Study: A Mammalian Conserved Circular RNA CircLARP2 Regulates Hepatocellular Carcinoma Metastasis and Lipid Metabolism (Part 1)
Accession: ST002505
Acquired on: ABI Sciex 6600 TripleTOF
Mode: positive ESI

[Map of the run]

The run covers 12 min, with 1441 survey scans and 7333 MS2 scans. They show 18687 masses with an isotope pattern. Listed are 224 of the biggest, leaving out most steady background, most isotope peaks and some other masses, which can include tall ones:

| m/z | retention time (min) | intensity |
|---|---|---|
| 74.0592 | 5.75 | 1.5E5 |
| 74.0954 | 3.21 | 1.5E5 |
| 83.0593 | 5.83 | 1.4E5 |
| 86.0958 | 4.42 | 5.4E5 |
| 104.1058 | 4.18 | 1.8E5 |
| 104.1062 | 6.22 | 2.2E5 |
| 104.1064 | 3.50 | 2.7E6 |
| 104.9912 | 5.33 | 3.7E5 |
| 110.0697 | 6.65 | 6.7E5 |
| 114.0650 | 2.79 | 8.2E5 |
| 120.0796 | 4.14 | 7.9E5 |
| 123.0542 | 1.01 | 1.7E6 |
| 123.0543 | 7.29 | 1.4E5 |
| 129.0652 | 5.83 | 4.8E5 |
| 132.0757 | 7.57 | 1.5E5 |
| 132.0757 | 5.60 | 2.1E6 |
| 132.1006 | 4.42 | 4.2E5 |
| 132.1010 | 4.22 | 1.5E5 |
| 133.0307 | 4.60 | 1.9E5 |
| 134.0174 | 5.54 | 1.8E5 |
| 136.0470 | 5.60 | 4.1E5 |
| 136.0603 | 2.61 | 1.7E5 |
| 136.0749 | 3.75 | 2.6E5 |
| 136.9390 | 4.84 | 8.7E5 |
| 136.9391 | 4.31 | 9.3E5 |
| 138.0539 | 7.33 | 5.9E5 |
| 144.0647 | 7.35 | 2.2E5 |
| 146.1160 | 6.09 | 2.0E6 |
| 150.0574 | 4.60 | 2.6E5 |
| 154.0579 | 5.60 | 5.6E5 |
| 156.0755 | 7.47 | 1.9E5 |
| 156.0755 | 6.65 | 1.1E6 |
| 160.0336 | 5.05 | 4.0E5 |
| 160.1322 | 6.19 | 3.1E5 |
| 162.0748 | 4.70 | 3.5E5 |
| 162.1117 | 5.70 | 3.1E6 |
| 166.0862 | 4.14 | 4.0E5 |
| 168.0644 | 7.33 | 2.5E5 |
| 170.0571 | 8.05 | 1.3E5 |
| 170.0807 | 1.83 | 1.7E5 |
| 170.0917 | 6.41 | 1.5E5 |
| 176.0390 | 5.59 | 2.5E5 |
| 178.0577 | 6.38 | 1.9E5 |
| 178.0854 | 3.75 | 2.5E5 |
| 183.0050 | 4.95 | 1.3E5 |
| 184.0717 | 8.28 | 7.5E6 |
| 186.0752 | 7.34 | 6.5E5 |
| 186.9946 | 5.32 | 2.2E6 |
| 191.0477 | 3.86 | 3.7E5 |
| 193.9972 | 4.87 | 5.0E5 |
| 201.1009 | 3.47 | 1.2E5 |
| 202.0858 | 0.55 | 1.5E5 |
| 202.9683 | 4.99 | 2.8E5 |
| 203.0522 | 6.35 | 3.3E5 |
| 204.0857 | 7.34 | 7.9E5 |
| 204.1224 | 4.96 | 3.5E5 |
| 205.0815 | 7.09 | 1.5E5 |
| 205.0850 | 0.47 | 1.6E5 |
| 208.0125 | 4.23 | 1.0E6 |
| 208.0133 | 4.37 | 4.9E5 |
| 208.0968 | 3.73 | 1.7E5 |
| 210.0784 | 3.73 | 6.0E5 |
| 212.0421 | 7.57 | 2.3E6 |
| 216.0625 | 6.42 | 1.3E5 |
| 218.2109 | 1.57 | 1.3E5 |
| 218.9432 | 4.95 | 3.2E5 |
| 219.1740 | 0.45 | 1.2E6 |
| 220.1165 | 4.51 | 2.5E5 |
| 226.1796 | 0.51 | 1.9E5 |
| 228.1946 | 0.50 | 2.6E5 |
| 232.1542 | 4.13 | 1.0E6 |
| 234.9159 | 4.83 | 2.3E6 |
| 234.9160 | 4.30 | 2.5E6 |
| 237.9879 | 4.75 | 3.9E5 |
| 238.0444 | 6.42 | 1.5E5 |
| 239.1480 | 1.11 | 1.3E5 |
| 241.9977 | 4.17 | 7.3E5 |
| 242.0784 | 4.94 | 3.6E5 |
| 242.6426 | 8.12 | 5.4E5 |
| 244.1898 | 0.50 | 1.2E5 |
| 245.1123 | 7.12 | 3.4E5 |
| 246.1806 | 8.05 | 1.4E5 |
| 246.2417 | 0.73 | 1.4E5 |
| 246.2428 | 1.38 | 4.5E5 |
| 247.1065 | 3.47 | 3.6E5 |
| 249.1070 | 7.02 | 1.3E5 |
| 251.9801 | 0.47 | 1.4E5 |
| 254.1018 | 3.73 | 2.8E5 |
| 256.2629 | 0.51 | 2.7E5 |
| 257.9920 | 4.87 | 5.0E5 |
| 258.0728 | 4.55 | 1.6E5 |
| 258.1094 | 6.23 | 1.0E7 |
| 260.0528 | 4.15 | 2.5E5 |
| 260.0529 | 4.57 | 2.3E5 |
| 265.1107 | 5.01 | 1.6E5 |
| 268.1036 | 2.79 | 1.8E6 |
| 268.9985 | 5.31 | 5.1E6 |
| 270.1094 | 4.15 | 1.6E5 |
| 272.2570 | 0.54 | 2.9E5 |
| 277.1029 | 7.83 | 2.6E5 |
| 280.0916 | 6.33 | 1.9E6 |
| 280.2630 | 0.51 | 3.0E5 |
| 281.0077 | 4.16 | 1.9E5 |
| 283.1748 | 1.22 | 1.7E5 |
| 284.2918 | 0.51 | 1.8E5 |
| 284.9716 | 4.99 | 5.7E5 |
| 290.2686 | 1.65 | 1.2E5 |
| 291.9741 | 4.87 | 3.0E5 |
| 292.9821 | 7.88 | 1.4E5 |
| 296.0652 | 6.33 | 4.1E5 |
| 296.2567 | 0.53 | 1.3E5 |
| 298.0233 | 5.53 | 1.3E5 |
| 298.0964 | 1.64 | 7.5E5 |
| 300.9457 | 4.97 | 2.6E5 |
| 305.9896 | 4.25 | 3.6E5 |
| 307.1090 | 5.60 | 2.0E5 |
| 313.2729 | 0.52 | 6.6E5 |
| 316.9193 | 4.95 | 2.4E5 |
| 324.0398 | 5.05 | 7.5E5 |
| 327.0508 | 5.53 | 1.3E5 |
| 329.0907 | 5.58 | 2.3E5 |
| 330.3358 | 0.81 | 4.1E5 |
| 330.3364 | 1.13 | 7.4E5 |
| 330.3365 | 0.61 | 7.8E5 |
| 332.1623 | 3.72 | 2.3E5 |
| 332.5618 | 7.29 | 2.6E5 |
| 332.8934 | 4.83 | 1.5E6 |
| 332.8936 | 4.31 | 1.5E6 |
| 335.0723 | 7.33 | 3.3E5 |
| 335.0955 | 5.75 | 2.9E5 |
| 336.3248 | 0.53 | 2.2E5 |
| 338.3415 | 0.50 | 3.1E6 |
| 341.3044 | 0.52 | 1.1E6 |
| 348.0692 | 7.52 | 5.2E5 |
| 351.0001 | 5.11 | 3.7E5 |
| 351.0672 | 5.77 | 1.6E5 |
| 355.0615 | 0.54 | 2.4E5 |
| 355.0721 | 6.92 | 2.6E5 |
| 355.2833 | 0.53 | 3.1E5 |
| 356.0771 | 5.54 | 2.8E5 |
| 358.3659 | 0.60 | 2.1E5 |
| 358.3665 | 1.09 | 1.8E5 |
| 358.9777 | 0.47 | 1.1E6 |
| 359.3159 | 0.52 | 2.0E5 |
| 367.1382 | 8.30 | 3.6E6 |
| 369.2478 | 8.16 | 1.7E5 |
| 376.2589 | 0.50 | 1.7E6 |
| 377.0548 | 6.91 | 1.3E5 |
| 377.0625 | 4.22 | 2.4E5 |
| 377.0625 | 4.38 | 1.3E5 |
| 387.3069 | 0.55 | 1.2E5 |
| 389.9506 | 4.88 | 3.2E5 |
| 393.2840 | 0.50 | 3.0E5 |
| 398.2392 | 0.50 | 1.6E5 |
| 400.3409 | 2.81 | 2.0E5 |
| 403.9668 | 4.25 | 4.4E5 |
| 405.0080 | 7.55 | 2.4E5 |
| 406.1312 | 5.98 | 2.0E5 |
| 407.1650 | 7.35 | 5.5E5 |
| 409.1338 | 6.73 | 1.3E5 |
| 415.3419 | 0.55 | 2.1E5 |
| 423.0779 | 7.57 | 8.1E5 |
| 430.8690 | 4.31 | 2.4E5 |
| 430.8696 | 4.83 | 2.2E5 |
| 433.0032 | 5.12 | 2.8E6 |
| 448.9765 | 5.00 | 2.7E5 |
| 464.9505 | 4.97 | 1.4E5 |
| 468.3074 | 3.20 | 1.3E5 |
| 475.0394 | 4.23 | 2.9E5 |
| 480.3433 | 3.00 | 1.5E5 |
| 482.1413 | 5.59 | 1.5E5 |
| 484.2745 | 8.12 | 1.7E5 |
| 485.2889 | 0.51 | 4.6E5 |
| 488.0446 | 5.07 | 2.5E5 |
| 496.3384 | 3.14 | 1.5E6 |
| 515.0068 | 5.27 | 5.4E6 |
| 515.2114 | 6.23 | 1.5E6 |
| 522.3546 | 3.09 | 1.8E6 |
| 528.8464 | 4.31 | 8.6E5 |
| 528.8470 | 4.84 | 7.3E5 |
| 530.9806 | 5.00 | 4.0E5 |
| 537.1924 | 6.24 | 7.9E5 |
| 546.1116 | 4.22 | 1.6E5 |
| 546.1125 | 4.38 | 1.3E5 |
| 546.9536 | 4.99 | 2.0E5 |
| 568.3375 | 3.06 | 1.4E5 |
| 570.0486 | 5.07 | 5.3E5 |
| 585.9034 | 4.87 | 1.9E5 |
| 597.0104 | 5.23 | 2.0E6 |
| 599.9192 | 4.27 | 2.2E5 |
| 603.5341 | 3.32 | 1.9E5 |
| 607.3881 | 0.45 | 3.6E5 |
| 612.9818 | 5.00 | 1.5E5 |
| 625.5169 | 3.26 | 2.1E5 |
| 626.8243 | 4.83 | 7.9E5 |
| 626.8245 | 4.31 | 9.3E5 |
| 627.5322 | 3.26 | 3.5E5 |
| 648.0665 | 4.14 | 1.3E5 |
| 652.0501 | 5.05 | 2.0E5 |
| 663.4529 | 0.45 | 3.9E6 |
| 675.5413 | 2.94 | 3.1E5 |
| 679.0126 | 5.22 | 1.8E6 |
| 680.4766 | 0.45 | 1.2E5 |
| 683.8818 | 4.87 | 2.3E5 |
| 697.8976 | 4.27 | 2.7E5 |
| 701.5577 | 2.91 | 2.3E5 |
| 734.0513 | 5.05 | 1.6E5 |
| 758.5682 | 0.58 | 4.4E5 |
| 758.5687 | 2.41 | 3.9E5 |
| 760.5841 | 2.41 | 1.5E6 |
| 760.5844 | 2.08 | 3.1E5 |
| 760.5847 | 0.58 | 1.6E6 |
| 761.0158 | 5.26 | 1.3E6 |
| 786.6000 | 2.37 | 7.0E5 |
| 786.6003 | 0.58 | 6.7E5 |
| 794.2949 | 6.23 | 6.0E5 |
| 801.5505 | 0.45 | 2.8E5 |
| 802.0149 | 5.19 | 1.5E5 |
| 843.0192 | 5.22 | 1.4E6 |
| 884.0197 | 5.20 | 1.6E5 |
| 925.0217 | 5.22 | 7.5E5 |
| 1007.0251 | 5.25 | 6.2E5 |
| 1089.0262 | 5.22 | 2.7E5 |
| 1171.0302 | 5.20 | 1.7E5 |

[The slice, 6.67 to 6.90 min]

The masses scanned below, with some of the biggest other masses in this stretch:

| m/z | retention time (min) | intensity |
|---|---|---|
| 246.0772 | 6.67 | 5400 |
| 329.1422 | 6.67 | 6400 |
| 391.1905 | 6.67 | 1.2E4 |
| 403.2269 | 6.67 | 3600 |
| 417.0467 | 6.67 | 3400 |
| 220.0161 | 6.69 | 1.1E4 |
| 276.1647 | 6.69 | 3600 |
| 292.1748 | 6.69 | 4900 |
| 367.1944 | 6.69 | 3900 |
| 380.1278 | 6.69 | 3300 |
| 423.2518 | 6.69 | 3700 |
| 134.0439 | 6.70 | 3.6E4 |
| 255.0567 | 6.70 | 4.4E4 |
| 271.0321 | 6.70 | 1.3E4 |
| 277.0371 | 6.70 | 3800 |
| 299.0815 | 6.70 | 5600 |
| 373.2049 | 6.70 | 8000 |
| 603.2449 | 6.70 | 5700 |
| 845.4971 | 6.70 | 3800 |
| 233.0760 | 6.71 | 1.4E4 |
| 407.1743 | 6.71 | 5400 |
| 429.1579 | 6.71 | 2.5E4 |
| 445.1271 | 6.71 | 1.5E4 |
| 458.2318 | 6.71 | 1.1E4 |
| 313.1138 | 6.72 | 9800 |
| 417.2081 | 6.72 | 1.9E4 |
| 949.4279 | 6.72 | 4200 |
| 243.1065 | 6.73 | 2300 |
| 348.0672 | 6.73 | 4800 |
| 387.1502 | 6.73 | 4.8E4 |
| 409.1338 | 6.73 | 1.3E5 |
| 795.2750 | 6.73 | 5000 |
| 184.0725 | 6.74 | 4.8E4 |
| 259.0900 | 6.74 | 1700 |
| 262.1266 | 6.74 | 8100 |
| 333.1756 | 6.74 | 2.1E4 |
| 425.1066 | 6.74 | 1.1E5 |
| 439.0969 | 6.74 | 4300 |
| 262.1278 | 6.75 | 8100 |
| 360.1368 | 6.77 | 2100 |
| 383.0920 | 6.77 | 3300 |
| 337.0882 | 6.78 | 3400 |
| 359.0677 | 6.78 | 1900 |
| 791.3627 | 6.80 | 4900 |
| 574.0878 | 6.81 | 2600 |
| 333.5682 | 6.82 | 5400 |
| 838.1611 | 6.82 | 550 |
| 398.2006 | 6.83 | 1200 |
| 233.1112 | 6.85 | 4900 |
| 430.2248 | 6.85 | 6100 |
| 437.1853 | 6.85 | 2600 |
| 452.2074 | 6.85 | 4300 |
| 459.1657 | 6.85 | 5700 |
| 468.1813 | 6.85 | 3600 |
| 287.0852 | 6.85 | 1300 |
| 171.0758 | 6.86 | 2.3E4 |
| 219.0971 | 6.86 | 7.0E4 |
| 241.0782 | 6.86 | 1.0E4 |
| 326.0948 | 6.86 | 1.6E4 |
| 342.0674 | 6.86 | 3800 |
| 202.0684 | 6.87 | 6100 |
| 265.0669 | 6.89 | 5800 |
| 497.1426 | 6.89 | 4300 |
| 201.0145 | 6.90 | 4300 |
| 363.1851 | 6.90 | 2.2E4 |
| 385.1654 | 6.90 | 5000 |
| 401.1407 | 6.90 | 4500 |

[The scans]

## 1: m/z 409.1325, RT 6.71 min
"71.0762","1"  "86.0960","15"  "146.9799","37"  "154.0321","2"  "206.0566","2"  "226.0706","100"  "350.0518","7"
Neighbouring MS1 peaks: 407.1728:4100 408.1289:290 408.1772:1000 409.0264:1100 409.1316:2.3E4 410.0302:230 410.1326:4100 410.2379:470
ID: Ion C13H27N2NaO9P+, likely [M+Na]+ of C13H27N2O9P; structure open. Estimated probability 0.83.
Assigned peaks:
- 86.0960 = C5H12N+
- 226.0706 = C10H12NO5+
Ranked candidates for C13H27N2O9P [M+Na]+:
- CC(=O)NC1C(OP(=O)([O-])OCC[N+](C)(C)C)OC(CO)C(O)C1O (in silico) (15%)
- not listed (85%)

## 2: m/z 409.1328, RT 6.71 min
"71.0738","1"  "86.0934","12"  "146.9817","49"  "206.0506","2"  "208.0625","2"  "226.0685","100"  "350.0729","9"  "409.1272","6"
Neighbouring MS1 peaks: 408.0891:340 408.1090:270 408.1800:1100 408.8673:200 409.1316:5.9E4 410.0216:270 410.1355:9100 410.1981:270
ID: Ion C13H27N2NaO9P+, likely [M+Na]+ of C13H27N2O9P; structure open. Estimated probability 0.83.
Assigned peaks:
- 146.9817 = C2H5NaO4P+
- 226.0685 = C8H13NNaO5+ loss of C5H14NO4P
Ranked candidates for C13H27N2O9P [M+Na]+:
- CC(=O)NC1C(OP(=O)([O-])OCC[N+](C)(C)C)OC(CO)C(O)C1O (in silico) (15%)
- not listed (85%)

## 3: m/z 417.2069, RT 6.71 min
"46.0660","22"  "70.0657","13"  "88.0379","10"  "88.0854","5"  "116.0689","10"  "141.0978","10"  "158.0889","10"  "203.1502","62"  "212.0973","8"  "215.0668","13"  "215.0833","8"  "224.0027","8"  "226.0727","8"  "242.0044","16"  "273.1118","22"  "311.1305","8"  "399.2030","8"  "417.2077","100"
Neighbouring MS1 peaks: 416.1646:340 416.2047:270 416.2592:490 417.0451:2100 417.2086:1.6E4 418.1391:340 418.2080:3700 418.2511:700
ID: By mass alone: 88.0379 C3H6NO2+, 70.0657 C4H8N+, 46.0660 C2H8N+. Formula: undetermined. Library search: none.

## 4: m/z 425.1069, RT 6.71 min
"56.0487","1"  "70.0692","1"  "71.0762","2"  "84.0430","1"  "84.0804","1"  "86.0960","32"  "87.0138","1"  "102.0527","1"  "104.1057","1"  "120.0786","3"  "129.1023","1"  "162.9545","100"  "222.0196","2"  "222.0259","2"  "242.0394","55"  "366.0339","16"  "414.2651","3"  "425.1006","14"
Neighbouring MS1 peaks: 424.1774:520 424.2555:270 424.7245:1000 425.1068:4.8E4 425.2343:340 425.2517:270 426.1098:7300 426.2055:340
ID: Elutes with scan 1, and together they fit one molecule, C13H27N2O9P, as [M+Na]+ there and [M+K]+ here. The ion is then C13H27KN2O9P+.
Assigned peaks:
- 86.0960 = C5H12N+
- 366.0339 = C10H18KNO9P+ loss of C3H9N

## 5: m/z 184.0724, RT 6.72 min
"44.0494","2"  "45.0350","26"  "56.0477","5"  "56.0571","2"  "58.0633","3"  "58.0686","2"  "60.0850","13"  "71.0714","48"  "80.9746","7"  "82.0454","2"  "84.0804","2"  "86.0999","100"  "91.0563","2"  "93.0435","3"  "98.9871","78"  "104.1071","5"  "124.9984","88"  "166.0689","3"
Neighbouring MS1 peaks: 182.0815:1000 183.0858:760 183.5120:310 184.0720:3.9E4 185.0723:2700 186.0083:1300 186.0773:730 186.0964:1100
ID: Ion formula C5H15NO4P+; adduct and structure open. This scan alone may not settle the call.

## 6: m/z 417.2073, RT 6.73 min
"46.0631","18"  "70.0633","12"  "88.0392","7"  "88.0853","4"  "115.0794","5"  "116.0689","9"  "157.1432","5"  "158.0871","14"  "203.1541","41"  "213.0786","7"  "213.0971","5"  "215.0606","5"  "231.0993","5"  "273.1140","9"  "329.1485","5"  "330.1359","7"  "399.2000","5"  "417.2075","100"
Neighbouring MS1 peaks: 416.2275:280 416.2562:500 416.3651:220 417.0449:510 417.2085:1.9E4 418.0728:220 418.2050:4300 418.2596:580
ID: By mass alone: 157.1432 C7H17N4+, 88.0392 C3H6NO2+. Formula: undetermined. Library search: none.

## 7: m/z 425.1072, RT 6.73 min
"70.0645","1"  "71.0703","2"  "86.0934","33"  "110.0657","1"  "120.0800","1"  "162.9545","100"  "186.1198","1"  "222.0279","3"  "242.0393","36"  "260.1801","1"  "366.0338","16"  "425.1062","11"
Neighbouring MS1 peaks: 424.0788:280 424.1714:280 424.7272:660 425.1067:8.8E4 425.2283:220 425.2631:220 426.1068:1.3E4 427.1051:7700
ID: Elutes with scan 1, and the two masses fit one molecule, C13H27N2O9P, as [M+Na]+ there and [M+K]+ here. That would make the ion C13H27KN2O9P+.
Assigned peaks:
- 366.0338 = C10H18KNO9P+ loss of C3H9N
- 425.1062 = precursor

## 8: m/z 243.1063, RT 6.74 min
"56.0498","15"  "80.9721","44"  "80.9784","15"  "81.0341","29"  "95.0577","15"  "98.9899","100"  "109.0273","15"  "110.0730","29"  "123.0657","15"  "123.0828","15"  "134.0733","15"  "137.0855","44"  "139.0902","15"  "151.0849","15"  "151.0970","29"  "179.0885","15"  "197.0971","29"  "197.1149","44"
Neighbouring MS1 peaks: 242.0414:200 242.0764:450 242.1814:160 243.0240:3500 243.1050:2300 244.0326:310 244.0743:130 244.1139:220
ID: Ion formula probably C7H16N4NaO4+. This ion alone may not settle the call. The spectrum may be mixed.

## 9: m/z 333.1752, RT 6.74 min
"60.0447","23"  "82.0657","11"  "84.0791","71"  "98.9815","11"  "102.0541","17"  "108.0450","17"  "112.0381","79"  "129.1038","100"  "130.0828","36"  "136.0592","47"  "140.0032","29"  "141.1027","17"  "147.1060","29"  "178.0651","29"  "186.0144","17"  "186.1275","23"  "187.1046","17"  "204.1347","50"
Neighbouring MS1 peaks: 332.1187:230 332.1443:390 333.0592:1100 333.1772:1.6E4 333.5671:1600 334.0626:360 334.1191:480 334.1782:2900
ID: Losses from the precursor: C5H7NO3 to 204.1347. By mass alone: 102.0541 C4H8NO2+, 82.0657 C5H8N+, 60.0447 C2H6NO+. Formula: undetermined. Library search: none.

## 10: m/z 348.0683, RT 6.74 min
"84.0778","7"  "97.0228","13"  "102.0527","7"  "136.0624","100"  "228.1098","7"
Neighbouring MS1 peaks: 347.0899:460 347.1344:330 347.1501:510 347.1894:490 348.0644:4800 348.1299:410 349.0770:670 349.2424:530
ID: Ion formula probably C10H15N5O7P+. Estimated probability 0.52.
Assigned peaks:
- 228.1098 = C8H14N5O3+ loss of C2HO4P

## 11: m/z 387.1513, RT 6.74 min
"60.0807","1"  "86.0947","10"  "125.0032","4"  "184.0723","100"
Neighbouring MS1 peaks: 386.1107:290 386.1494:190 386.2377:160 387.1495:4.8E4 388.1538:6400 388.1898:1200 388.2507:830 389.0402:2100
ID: Comes out with scan 1, and the two masses fit one molecule, C13H27N2O9P, as [M+Na]+ there and [M+H]+ here. That would make the ion C13H28N2O9P+.
Assigned peaks:
- 184.0723 = C5H15NO4P+
Ranked candidates for C13H27N2O9P [M+H]+:
- CC(=O)NC1C(OP(=O)([O-])OCC[N+](C)(C)C)OC(CO)C(O)C1O (in silico) (11%)
- not listed (89%)

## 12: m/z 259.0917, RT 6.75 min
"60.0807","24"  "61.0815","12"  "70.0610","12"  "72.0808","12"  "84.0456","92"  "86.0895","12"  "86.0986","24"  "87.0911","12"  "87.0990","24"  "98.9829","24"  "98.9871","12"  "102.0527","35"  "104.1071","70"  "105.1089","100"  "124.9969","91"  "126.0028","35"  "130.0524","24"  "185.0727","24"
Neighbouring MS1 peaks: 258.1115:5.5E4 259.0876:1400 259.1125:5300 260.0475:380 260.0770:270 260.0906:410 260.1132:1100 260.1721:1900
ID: By mass alone: 104.1071 C5H14NO+, 87.0911 C4H11N2+, 84.0456 C4H6NO+, 72.0808 C4H10N+, 60.0807 C3H10N+. Formula: undetermined. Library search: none.

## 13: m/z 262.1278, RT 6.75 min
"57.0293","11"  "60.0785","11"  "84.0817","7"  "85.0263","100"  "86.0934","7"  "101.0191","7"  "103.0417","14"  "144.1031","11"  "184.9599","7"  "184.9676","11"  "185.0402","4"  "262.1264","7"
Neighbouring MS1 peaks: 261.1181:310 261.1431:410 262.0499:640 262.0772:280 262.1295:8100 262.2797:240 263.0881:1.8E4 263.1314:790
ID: CAR 4:1;O2, C11H19NO6, [M+H]+ (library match). (acylcarnitine).
Assigned peaks:
- 144.1031 = C7H14NO2+ loss of C4H6O4
- 262.1264 = precursor

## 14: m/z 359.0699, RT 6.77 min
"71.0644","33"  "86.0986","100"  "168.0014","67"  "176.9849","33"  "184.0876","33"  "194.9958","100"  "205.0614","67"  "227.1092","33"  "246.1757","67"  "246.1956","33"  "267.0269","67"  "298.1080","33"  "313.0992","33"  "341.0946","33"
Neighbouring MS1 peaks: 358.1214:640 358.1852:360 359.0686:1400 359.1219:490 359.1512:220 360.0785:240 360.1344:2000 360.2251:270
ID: Ion formula C9H21NaO11P+; adduct and structure open. This ion alone may not settle the call.

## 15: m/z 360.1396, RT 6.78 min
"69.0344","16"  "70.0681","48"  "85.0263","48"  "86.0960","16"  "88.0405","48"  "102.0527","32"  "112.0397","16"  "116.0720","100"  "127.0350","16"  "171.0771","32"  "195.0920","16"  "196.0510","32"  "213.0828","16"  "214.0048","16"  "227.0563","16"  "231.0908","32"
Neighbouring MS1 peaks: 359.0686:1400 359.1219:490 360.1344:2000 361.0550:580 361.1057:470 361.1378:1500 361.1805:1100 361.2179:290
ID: By mass alone: 112.0397 C5H6NO2+, 88.0405 C3H6NO2+, 86.0960 C5H12N+, 69.0344 C4H5O+. Formula: undetermined. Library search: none.

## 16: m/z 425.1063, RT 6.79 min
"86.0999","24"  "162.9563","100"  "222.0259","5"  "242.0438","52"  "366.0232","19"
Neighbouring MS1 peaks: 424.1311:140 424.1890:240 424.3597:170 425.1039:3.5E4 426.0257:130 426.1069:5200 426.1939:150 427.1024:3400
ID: Appears at about the same time as scan 1, and the two masses fit one molecule, C13H27N2O9P, as [M+Na]+ there and [M+K]+ here. That would make the ion C13H27KN2O9P+.
Assigned peaks:
- 162.9563 = C2H5KO4P+

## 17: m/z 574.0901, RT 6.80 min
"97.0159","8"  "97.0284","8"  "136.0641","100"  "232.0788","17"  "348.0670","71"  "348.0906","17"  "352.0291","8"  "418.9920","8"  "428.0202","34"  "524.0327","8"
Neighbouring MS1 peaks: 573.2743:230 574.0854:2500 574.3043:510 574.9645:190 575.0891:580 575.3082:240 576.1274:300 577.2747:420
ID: Ion C16H26N5O14P2+, likely [M+H]+ of C16H25N5O14P2; structure open. Estimated probability 0.91. Class: Purine nucleotides. This scan alone may not settle the call.
Assigned peaks:
- 97.0284 = C5H5O2+
Ranked candidates for C16H25N5O14P2 [M+H]+:
- CC1OC(OP(=O)(O)OP(=O)(O)OCC2OC(n3cnc4c(N)ncnc43)C(O)C2O)C(O)C(O)C1O (24%)
- CC(OP(=O)(OCC1OC(n2cnc3c(N)ncnc32)C(O)C1O)OP(=O)(O)O)C(O)C(O)C(O)C=O (5%)
- not listed (71%)

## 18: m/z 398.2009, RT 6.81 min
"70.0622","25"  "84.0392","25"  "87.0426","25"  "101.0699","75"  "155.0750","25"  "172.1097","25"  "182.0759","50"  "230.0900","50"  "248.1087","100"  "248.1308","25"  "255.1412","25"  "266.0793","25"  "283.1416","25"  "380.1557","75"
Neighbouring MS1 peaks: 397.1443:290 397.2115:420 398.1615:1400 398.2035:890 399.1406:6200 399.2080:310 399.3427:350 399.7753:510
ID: By mass alone: 101.0699 C4H9N2O+, 87.0426 C4H7O2+. Formula: undetermined. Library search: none. The spectrum may be mixed.

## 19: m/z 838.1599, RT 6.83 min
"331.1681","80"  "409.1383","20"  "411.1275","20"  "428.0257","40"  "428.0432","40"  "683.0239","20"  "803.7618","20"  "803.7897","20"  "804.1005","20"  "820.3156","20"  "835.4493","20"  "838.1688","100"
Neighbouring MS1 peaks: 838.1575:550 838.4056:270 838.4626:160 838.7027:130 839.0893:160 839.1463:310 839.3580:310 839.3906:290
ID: Ion C25H43N7O17P3S+, likely [M+H]+ of C25H42N7O17P3S; structure open. Estimated probability 0.80. The spectrum may be mixed.
Ranked candidates for C25H42N7O17P3S [M+H]+:
- butanoyl-CoA, CCCC(=O)SCCNC(=O)CCNC(=O)C(O)C(C)(C)COP(=O)(O)OP(=O)(O)OCC1OC(n2cnc3c(N)ncnc32)C(O)C1OP(=O)(O)O (43%)
- Isobutyryl coenzyme A, CC(C)C(=O)SCCNC(=O)CCNC(=O)C(O)C(C)(C)COP(=O)(O)OP(=O)(O)OCC1OC(n2cnc3c(N)ncnc32)C(O)C1OP(=O)(O)O (12%)
- not listed (45%)

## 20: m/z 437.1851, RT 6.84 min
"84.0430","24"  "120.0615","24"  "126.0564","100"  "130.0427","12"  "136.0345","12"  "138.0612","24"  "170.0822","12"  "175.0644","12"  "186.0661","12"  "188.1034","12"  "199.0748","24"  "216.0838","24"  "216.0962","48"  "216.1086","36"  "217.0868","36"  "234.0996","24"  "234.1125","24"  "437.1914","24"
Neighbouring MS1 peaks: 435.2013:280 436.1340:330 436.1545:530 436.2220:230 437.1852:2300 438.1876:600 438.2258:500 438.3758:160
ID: Ion formula probably C16H29N4O10+. This ion alone may not settle the call. Estimated probability 0.72.
Assigned peaks:
- 170.0822 = C8H12NO3+
- 186.0661 = C10H8N3O+
- 188.1034 = C7H14N3O3+
- 199.0748 = C13H11O2+
- 216.0838 = C4H14N3O7+
- 216.0962 = C8H14N3O4+
- 217.0868 = C13H13O3+
- 234.1125 = C13H16NO3+
- 437.1914 = precursor

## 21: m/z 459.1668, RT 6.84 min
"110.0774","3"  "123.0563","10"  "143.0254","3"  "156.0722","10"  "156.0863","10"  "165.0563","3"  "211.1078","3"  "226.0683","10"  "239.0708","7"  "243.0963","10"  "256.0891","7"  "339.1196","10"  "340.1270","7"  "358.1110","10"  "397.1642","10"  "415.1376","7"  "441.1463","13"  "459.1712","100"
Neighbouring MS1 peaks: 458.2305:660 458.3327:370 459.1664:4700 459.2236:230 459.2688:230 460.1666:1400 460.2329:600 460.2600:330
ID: Ion formula C16H28N4NaO10+; adduct and structure open. Estimated probability 0.93. Class: Carboxylic acids and derivatives. This ion alone may not settle the call.
Assigned peaks:
- 123.0563 = C6H7N2O+
- 256.0891 = C8H15N3NaO5+
- 339.1196 = C15H19N2O7+
- 459.1712 = precursor

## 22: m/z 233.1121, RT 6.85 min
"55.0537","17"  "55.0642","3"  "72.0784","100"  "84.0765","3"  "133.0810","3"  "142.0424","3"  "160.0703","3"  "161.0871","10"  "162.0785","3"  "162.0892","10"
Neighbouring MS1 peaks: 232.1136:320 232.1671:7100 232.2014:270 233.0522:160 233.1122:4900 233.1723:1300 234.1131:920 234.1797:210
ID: Ion formula C9H17N2O5+; adduct and structure open. This scan alone may not settle the call. Much of the strong signal is not assigned to this ion.

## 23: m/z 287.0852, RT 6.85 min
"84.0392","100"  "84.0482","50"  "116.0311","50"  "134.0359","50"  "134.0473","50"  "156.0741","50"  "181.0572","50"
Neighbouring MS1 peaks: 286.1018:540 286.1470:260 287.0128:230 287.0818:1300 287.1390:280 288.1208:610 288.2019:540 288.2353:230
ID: Ion formula probably C9H16N2NaO7+. This ion alone may not settle the call. Estimated probability 0.79.
Assigned peaks:
- 116.0311 = C2H7NNaO3+ loss of C7H9NO4
- 181.0572 = C6H10N2NaO3+ loss of C3H6O4

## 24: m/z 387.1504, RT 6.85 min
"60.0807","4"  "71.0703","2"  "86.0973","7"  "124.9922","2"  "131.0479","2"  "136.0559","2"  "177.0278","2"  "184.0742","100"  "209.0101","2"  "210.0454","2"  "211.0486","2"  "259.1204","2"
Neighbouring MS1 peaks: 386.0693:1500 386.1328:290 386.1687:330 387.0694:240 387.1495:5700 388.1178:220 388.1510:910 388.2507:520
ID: Elutes with scan 1, and the two masses fit one molecule, C13H27N2O9P, as [M+Na]+ there and [M+H]+ here. So this ion is probably C13H28N2O9P+.
Assigned peaks:
- 86.0973 = C5H12N+
- 184.0742 = C5H15NO4P+
Ranked candidates for C13H27N2O9P [M+H]+:
- CC(=O)NC1C(OP(=O)([O-])OCC[N+](C)(C)C)OC(CO)C(O)C1O (in silico) (11%)
- not listed (89%)

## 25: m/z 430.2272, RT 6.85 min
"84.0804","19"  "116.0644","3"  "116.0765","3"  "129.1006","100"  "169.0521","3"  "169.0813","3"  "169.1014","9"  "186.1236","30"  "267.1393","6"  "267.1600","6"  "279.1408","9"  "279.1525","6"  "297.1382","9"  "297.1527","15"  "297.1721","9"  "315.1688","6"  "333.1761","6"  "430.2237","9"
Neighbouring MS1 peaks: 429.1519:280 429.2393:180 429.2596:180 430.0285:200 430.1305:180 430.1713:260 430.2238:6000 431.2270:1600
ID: Ion C18H32N5O7+, likely [M+H]+ of C18H31N5O7; structure open. This scan alone may not settle the call. Estimated probability 0.85.
Assigned peaks:
- 84.0804 = C5H10N+
- 169.1014 = C13H13+
- 186.1236 = C8H16N3O2+
- 297.1382 = C9H21N4O7+ loss of C9H11N
- 297.1721 = C17H21N4O+
- 333.1761 = C13H25N4O6+ loss of C5H7NO
Ranked candidates for C18H31N5O7 [M+H]+:
- NCCCCC(NC(=O)CNC(=O)C(N)CCC(=O)O)C(=O)N1CCCC1C(=O)O (in silico) (7%)
- NCCCCC(N)C(=O)NCC(=O)NC(CCC(=O)O)C(=O)N1CCCC1C(=O)O (in silico) (3%)
- not listed (90%)

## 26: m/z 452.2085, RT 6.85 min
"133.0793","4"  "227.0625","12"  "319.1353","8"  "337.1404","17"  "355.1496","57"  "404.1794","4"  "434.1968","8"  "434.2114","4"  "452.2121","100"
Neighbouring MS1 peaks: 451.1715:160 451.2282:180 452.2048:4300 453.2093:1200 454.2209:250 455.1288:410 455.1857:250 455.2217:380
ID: Elutes with scan 25, and together they fit one molecule, C18H31N5O7, as [M+H]+ there and [M+Na]+ here. So this ion is probably C18H31N5NaO7+.
Assigned peaks:
- 319.1353 = C13H20N4NaO4+ loss of C5H11NO3
- 337.1404 = C16H21N2O6+
- 434.1968 = C18H29N5NaO6+ loss of H2O
- 452.2121 = precursor

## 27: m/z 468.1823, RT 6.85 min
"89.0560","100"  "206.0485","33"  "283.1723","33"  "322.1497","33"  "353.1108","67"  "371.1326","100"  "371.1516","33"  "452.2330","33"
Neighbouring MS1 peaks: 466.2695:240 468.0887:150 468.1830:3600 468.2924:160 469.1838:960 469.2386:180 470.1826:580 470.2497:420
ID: Comes out with scan 25, and the two masses fit one molecule, C18H31N5O7, as [M+H]+ there and [M+K]+ here. That would make the ion C18H31KN5O7+.
Assigned peaks:
- 353.1108 = C14H22KN2O6+ loss of C4H9N3O
- 371.1326 = C13H24KN4O6+ loss of C5H7NO

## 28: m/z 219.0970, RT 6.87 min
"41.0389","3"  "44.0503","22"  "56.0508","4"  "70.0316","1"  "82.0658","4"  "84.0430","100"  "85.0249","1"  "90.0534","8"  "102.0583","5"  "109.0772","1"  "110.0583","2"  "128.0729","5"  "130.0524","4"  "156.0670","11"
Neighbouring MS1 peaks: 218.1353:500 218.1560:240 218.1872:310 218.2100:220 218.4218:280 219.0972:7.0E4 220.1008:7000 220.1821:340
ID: Putatively Gamma-Glutamylalanine (C8H14N2O5, [M+H]+): CC(NC(=O)CCC(N)C(=O)O)C(=O)O. Class: Organic acids and derivatives > Carboxylic acids and derivatives.
Assigned peaks:
- 41.0389 = C3H5+ loss of C5H10N2O5
- 44.0503 = C2H6N+ loss of C6H9NO5
- 56.0508 = C3H6N+ loss of C5H9NO5
- 82.0658 = C5H8N+ loss of C3H7NO5
- 84.0430 = C4H6NO+ loss of C4H9NO4

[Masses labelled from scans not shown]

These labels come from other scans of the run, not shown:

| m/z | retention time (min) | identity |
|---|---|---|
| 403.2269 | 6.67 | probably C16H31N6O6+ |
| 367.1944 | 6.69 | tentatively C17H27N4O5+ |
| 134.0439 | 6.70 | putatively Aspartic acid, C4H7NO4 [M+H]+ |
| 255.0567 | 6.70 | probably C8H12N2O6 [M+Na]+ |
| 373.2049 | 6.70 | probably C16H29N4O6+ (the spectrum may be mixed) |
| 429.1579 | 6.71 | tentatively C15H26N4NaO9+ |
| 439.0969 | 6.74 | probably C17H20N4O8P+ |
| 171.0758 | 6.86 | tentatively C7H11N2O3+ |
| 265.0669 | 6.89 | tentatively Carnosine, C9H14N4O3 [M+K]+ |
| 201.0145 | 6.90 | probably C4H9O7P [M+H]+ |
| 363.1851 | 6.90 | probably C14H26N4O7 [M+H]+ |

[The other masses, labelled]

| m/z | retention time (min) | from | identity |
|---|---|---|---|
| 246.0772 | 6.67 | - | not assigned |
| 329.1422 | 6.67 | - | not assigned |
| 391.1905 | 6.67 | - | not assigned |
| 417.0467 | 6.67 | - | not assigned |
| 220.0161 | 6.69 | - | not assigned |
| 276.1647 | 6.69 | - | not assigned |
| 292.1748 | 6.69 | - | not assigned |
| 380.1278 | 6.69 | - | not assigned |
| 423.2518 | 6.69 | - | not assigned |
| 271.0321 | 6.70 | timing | probably [M+K]+ of the molecule that gives 255.0567 (C8H12N2O6) |
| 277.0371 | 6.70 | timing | probably [M+2Na-H]+ of the molecule that gives 255.0567 (C8H12N2O6) |
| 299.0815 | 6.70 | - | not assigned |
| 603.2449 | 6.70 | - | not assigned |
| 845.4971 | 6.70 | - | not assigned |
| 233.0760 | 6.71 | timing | probably [M+H]+ of the molecule that gives 255.0567 (C8H12N2O6) |
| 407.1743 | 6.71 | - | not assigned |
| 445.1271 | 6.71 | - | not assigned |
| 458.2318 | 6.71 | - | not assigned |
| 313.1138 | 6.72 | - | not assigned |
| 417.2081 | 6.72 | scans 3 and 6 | not assigned |
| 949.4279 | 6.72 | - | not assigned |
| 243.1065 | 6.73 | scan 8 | tentatively C7H16N4NaO4+ (the spectrum may be mixed) |
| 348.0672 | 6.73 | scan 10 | tentatively C10H15N5O7P+ |
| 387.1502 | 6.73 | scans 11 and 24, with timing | probably [M+H]+ of the molecule that gives 409.1338 (C13H27N2O9P) |
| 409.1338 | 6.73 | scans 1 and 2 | probably C13H27N2O9P [M+Na]+ |
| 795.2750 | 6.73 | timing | probably [2M+Na]+ of the molecule that gives 409.1338 (C13H27N2O9P) |
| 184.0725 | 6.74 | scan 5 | probably C5H15NO4P+ |
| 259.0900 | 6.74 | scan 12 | not assigned |
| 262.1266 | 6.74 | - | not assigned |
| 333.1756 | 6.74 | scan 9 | not assigned |
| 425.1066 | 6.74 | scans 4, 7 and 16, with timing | probably [M+K]+ of the molecule that gives 409.1338 (C13H27N2O9P) |
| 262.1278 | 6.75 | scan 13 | putatively CAR 4:1;O2, C11H19NO6 [M+H]+ |
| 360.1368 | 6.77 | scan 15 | not assigned |
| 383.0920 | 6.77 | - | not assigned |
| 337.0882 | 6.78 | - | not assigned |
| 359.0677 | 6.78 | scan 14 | probably C9H21NaO11P+ |
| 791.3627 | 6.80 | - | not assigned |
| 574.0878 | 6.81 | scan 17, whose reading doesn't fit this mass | not assigned |
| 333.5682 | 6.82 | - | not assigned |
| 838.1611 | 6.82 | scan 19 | probably C25H42N7O17P3S [M+H]+ (the spectrum may be mixed) |
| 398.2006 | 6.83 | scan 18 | not assigned |
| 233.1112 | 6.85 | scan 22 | probably C9H17N2O5+ (the spectrum may be mixed) |
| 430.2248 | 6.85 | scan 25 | probably C18H31N5O7 [M+H]+ |
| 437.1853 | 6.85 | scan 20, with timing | probably [2M+H]+ of the molecule that gives 219.0971 (putatively Gamma-Glutamylalanine) |
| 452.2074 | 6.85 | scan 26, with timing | probably [M+Na]+ of the molecule that gives 430.2248 (C18H31N5O7) |
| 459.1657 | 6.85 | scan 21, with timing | probably [2M+Na]+ of the molecule that gives 219.0971 (putatively Gamma-Glutamylalanine) |
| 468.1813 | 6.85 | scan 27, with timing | probably [M+K]+ of the molecule that gives 430.2248 (C18H31N5O7) |
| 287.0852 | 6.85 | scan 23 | tentatively C9H16N2NaO7+ |
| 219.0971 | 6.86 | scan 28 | putatively Gamma-Glutamylalanine, C8H14N2O5 [M+H]+ |
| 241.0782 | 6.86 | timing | probably [M+Na]+ of the molecule that gives 219.0971 (putatively Gamma-Glutamylalanine) |
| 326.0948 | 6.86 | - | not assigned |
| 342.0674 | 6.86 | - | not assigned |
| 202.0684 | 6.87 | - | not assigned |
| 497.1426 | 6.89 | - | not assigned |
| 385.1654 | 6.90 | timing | probably [M+Na]+ of the molecule that gives 363.1851 (C14H26N4O7) |
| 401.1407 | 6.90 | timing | probably [M+K]+ of the molecule that gives 363.1851 (C14H26N4O7) |

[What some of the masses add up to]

- At 6.70 min, 4 masses probably come from one molecule, C8H12N2O6: 255.0567 [M+Na]+, 233.0760 [M+H]+, 271.0321 [M+K]+ and 277.0371 [M+2Na-H]+.
- At 6.73 min, 4 masses probably come from one molecule, C13H27N2O9P: 409.1338 [M+Na]+, 387.1502 [M+H]+, 425.1066 [M+K]+ and 795.2750 [2M+Na]+.
- At 6.85 min, 3 masses probably come from one molecule, C18H31N5O7: 430.2248 [M+H]+, 452.2074 [M+Na]+ and 468.1813 [M+K]+.
- At 6.86 min, 4 masses probably come from one molecule, putatively Gamma-Glutamylalanine (C8H14N2O5): 219.0971 [M+H]+, 241.0782 [M+Na]+, 437.1853 [2M+H]+ and 459.1657 [2M+Na]+.
- At 6.90 min, 3 masses probably come from one molecule, C14H26N4O7: 363.1851 [M+H]+, 385.1654 [M+Na]+ and 401.1407 [M+K]+.